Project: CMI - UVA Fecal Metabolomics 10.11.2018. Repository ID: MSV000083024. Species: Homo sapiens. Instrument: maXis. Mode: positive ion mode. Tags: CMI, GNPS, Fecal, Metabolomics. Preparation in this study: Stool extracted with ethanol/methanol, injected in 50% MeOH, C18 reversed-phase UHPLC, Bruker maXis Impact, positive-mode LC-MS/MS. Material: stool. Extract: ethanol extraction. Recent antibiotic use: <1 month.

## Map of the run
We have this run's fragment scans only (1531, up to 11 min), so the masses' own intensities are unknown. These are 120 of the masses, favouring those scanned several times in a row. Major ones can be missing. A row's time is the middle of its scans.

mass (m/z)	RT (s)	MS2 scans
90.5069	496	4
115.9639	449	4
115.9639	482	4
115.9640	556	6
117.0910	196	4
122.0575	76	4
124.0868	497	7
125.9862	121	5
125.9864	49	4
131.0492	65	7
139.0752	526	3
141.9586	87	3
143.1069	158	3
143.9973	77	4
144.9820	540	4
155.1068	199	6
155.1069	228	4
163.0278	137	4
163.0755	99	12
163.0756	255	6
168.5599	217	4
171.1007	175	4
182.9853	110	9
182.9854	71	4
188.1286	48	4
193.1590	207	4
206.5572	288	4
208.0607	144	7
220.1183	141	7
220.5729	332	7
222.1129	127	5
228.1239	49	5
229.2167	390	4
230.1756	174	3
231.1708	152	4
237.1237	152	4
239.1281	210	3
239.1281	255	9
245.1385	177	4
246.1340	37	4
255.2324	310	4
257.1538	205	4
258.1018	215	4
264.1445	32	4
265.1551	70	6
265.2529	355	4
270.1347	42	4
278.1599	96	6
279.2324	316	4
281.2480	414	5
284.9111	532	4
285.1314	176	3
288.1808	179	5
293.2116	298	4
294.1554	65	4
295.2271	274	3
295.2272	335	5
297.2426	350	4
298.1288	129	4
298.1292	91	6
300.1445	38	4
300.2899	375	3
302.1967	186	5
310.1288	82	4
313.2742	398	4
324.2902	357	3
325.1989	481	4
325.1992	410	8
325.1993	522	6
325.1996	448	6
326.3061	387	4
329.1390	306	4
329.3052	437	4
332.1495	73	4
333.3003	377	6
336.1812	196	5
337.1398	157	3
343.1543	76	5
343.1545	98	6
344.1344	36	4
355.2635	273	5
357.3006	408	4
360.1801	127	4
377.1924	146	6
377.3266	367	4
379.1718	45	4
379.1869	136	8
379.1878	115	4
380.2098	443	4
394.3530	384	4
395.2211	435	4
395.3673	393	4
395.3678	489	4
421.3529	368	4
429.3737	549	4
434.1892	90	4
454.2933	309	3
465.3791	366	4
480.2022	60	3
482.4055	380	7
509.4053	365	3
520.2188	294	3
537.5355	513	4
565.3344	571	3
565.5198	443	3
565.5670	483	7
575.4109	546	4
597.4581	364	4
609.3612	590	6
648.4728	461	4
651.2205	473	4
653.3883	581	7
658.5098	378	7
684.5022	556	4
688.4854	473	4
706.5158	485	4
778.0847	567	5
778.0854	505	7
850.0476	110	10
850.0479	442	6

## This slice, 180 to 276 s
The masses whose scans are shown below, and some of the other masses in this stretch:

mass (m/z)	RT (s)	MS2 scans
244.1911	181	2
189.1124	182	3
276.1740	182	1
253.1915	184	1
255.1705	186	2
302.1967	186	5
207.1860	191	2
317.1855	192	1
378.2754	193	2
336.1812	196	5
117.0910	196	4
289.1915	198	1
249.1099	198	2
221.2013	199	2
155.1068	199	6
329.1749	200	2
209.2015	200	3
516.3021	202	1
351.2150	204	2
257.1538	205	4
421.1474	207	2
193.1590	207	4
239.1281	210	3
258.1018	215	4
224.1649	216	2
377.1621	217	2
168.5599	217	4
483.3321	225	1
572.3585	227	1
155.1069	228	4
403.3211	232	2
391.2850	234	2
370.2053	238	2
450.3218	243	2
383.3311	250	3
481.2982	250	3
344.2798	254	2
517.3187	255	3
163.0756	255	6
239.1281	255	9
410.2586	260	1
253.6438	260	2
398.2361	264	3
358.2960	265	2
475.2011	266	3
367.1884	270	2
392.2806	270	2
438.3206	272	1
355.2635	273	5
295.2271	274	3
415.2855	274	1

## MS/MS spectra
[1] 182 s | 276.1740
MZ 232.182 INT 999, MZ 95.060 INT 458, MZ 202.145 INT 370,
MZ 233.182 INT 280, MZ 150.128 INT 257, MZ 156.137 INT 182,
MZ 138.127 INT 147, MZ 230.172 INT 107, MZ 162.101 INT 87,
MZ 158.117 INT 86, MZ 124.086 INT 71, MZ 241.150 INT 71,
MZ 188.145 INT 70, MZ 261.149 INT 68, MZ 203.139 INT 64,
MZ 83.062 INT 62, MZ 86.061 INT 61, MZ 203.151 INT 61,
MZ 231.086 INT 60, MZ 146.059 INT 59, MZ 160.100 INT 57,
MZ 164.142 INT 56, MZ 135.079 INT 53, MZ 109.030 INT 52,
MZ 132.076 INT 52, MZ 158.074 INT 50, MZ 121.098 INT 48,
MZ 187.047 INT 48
Low-mass fragments fit 150.128 C10H16N+.

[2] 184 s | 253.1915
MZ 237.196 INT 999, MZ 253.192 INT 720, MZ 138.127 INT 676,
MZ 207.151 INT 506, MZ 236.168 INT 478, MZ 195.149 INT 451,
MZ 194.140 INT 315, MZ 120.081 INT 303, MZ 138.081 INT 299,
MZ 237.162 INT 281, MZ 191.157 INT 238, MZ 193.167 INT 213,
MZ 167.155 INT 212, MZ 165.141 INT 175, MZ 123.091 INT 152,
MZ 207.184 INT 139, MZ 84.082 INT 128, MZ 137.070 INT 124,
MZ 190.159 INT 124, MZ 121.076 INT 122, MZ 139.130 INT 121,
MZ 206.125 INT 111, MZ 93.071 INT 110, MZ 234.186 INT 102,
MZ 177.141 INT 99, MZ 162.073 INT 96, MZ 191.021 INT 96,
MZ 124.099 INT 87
Ion C14H25N2O2+, likely [M+H]+ of C14H24N2O2; structure open.

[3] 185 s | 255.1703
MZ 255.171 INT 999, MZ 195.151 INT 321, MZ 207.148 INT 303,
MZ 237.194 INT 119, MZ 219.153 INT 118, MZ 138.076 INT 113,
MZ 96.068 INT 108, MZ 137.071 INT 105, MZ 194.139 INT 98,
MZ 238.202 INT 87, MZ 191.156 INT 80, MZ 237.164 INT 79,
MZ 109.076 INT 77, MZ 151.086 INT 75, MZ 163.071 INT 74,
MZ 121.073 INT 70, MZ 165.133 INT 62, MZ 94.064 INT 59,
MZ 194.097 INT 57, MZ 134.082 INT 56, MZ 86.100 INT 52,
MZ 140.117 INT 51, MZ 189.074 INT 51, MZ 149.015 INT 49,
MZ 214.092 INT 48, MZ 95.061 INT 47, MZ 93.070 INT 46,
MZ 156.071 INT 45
Low-mass fragments fit 151.086 C8H11N2O+, 137.071 C7H9N2O+, 109.076 C6H9N2+, 93.070 C7H9+.

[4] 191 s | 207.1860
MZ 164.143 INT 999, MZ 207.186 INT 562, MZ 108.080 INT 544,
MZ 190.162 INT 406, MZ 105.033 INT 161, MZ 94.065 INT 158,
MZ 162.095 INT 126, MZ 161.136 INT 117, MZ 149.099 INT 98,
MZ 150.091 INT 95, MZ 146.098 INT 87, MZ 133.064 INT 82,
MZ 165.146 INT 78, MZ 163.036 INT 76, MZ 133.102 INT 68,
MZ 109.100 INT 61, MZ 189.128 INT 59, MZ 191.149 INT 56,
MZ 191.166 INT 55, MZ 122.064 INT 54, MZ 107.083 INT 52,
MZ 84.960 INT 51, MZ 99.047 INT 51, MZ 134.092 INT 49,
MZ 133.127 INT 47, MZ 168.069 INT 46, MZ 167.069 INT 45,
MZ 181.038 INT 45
Ion C13H23N2+, likely [M+H]+ of C13H22N2; structure open.
Peak assignments:
94.065 C6H8N+
108.080 C7H10N+
109.100 C8H13+
164.143 C11H18N+
207.186 C13H23N2+ (precursor)

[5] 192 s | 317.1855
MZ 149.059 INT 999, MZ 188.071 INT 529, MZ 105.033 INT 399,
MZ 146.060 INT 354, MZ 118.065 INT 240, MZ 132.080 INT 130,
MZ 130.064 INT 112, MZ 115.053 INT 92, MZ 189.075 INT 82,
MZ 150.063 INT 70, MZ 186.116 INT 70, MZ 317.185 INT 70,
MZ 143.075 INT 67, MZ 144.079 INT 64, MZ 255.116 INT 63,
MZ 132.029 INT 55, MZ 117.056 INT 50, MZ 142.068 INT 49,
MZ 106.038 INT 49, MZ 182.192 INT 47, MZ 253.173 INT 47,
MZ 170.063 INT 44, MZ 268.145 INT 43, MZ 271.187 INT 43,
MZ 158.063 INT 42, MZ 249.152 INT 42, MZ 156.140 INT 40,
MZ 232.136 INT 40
Ion C18H25N2O3+, likely [M+H]+ of C18H24N2O3; structure open. A better scan would help confirm this.
Peak assignments:
105.033 C7H5O+
118.065 C8H8N+
130.064 C9H8N+
132.080 C9H10N+
146.060 C9H8NO+
149.059 C9H9O2+
188.071 C11H10NO2+
317.185 C18H25N2O3+ (precursor)

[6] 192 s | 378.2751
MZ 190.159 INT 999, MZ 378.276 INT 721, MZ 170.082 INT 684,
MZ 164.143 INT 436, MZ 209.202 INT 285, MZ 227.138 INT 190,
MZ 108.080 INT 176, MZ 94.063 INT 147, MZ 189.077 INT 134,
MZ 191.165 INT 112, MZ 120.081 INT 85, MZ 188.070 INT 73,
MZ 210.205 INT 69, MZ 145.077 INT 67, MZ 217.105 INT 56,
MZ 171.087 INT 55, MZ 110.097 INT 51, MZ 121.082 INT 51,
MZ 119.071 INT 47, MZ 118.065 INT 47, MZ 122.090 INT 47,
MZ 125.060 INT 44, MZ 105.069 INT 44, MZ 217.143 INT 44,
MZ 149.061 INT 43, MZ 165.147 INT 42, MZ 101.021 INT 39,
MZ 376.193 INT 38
Low-mass fragments fit 164.143 C11H18N+, 120.081 C8H10N+, 110.097 C7H12N+, 108.080 C7H10N+.

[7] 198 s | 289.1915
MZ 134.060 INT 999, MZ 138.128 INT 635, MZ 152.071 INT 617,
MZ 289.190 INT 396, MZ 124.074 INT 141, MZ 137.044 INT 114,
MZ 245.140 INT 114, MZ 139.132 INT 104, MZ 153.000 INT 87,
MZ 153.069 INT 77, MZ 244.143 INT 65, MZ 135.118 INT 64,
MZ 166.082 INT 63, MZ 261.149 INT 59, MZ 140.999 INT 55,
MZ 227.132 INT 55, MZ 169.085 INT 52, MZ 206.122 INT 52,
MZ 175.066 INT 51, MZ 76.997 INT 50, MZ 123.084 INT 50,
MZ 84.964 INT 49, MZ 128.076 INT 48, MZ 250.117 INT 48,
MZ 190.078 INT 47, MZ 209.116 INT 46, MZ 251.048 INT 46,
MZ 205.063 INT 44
Ion C17H25N2O2+, likely [M+H]+ of C17H24N2O2; structure open.
Peak assignments:
134.060 C8H8NO+
138.128 C9H16N+
152.071 C8H10NO2+
153.069 C12H9+
289.190 C17H25N2O2+ (precursor)

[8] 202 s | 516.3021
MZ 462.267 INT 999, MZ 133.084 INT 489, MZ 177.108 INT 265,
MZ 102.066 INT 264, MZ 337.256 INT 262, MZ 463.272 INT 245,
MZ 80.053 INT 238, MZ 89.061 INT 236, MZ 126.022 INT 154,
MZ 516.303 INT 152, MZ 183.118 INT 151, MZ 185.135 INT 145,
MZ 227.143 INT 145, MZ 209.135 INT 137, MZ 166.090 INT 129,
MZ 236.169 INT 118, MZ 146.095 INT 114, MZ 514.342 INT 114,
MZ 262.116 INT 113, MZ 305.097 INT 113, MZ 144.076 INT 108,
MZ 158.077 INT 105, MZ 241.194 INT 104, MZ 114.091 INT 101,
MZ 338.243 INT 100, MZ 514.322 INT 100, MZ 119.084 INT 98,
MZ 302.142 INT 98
Low-mass fragments fit 114.091 C6H12NO+, 102.066 C3H8N3O+.

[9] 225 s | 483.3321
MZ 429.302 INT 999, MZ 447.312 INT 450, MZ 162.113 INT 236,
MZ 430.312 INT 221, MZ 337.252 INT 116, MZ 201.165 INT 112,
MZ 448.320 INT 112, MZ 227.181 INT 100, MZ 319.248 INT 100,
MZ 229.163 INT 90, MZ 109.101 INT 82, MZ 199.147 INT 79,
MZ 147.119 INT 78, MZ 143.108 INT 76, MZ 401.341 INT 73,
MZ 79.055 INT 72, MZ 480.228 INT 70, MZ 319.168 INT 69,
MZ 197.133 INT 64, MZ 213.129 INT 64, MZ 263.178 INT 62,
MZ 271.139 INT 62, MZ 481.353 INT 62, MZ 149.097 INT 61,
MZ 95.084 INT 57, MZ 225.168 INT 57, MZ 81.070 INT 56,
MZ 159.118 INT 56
Ion formula probably C27H47O7+.

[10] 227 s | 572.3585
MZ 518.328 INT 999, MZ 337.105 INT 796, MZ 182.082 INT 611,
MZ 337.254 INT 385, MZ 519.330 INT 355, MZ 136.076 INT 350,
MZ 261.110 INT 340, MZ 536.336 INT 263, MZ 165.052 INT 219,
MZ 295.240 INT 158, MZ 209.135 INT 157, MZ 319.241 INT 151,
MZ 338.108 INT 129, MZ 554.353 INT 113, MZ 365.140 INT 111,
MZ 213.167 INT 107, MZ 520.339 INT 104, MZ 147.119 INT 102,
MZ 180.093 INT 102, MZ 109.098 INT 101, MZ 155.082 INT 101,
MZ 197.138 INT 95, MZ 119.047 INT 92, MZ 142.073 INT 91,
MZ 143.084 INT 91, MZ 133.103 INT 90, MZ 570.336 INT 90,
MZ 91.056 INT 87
Composition C33H50NO7+; not identified further.

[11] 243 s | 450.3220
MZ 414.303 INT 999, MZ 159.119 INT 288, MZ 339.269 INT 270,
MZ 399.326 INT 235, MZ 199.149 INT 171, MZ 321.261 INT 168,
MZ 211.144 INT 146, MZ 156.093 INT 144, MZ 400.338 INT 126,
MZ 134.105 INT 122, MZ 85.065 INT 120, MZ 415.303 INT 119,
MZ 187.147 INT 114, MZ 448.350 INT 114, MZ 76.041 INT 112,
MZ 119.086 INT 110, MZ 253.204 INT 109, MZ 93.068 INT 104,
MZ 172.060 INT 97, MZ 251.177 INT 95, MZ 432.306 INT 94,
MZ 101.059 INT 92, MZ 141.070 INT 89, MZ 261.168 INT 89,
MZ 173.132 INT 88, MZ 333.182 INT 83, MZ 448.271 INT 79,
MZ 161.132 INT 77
Composition C26H44NO5+; not identified further.

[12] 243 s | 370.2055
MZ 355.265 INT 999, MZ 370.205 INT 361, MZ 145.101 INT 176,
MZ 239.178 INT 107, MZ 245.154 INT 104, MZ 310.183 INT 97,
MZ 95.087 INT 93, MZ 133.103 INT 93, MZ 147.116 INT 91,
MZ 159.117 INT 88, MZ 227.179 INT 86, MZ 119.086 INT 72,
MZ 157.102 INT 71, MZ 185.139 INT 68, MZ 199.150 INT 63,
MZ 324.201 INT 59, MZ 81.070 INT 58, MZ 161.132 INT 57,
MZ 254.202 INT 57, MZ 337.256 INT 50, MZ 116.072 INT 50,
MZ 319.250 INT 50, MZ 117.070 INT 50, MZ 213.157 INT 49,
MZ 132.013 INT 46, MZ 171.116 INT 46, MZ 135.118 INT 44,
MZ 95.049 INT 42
Ion formula probably C19H32NO4S+. A better scan would help confirm this. Some main peaks are unassigned, so the spectrum may be mixed.

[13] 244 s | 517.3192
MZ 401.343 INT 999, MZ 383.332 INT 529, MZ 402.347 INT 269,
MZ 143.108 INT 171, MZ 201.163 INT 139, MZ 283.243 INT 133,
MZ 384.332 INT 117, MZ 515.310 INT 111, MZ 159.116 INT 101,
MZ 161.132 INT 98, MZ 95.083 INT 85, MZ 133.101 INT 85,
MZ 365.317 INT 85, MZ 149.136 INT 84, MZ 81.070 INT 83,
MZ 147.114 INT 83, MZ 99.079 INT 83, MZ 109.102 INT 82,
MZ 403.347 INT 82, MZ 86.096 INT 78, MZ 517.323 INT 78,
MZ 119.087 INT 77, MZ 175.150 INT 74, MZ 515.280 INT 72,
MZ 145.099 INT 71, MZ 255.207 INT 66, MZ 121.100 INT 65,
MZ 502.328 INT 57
Composition C27H49O7S+; not identified further.

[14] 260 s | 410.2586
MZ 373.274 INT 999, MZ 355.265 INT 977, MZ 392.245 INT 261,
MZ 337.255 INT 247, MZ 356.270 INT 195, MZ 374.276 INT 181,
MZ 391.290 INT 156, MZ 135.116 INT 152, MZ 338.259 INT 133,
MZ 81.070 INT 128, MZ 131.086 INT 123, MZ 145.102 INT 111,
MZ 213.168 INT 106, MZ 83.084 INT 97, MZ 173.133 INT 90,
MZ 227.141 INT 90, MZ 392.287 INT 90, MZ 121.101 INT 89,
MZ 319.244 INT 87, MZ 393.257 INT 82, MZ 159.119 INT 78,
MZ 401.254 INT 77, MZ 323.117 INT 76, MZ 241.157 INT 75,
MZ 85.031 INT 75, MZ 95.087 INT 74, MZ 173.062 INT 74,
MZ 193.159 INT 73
Low-mass fragments fit 121.101 C9H13+, 81.070 C6H9+.

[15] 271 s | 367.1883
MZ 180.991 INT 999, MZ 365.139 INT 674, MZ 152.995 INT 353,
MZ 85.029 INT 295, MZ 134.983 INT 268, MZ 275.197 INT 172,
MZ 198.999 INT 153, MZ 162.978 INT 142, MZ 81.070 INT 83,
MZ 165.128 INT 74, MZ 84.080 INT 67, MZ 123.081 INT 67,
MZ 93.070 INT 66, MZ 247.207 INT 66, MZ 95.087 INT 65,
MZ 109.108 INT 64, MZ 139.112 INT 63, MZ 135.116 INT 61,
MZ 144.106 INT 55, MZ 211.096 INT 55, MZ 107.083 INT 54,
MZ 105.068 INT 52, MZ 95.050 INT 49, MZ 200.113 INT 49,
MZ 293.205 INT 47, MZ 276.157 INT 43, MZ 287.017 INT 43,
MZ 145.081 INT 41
Ion formula probably C16H32O7P+. A better scan would help confirm this.

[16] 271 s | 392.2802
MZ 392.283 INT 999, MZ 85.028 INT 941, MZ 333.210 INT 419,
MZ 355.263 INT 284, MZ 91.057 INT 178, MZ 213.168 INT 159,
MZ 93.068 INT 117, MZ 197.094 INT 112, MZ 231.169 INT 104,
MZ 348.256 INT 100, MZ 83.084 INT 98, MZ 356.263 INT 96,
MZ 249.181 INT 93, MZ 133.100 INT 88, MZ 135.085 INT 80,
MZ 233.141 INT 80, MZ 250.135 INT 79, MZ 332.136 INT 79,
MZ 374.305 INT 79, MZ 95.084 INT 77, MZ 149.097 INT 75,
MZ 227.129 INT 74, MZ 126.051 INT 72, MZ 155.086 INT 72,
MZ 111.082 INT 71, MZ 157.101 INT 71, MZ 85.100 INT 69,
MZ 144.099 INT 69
Low-mass fragments fit 157.101 C12H13+, 155.086 C12H11+, 85.028 C4H5O2+.

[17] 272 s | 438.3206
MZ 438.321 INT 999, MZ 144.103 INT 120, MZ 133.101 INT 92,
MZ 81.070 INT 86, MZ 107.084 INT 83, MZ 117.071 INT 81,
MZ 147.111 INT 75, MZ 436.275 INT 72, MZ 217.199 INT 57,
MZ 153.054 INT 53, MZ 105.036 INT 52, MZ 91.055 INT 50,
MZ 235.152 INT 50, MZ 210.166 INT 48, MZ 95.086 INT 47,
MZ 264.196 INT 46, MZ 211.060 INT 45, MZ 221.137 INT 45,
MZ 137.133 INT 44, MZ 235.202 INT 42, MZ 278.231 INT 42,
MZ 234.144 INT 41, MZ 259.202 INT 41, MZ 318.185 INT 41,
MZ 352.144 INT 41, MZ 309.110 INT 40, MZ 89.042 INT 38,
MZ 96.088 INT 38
Ion formula probably C25H44NO5+. A better scan would help confirm this.

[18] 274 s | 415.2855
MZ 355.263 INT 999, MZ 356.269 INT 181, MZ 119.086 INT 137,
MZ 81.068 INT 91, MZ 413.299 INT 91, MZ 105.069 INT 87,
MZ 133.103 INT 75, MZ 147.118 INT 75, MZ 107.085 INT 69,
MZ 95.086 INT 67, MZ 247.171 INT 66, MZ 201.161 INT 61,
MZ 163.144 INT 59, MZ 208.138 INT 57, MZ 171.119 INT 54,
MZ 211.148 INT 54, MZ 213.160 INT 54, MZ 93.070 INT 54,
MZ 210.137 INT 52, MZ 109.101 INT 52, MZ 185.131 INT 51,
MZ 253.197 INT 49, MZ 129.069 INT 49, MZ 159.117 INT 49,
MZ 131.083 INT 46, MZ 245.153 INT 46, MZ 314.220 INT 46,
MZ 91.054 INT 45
Neutral losses: C2H4O2 to 355.263. Low-mass fragments fit 163.144 C7H19N2O2+, 119.086 C9H11+, 109.101 C8H13+, 93.070 C7H9+.

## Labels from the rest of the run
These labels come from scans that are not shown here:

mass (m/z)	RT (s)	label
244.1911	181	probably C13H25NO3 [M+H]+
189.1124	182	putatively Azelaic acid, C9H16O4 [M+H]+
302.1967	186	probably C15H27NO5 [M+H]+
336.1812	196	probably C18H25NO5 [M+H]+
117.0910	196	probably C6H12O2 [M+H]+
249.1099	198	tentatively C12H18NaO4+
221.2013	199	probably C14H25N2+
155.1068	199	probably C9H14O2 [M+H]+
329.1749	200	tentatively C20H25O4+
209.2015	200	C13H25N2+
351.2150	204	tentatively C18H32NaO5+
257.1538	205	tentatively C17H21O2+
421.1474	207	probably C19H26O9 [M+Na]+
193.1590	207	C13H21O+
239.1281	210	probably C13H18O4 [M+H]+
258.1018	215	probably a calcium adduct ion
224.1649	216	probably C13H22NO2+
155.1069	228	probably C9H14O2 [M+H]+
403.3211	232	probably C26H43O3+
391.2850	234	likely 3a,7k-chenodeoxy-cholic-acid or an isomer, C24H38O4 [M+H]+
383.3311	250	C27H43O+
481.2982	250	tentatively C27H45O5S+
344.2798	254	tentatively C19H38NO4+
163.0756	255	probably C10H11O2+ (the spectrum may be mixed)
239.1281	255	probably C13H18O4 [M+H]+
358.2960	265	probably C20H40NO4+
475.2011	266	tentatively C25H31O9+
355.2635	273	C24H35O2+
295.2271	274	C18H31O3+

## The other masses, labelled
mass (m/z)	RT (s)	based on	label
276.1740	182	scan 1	no label
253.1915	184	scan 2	probably C14H24N2O2 [M+H]+
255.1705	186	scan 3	no label
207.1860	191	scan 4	probably C13H22N2 [M+H]+
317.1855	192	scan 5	probably C18H24N2O3 [M+H]+
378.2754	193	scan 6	no label
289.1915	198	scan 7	probably C17H24N2O2 [M+H]+
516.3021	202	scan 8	no label
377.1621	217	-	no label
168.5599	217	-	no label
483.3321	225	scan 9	tentatively C27H47O7+
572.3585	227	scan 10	probably C33H50NO7+
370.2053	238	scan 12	tentatively C19H32NO4S+ (the spectrum may be mixed)
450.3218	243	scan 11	probably C26H44NO5+
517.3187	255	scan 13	probably C27H49O7S+
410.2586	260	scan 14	no label
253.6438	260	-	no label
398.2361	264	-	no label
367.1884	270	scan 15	tentatively C16H32O7P+
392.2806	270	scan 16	no label
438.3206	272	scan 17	tentatively C25H44NO5+
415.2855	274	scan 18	no label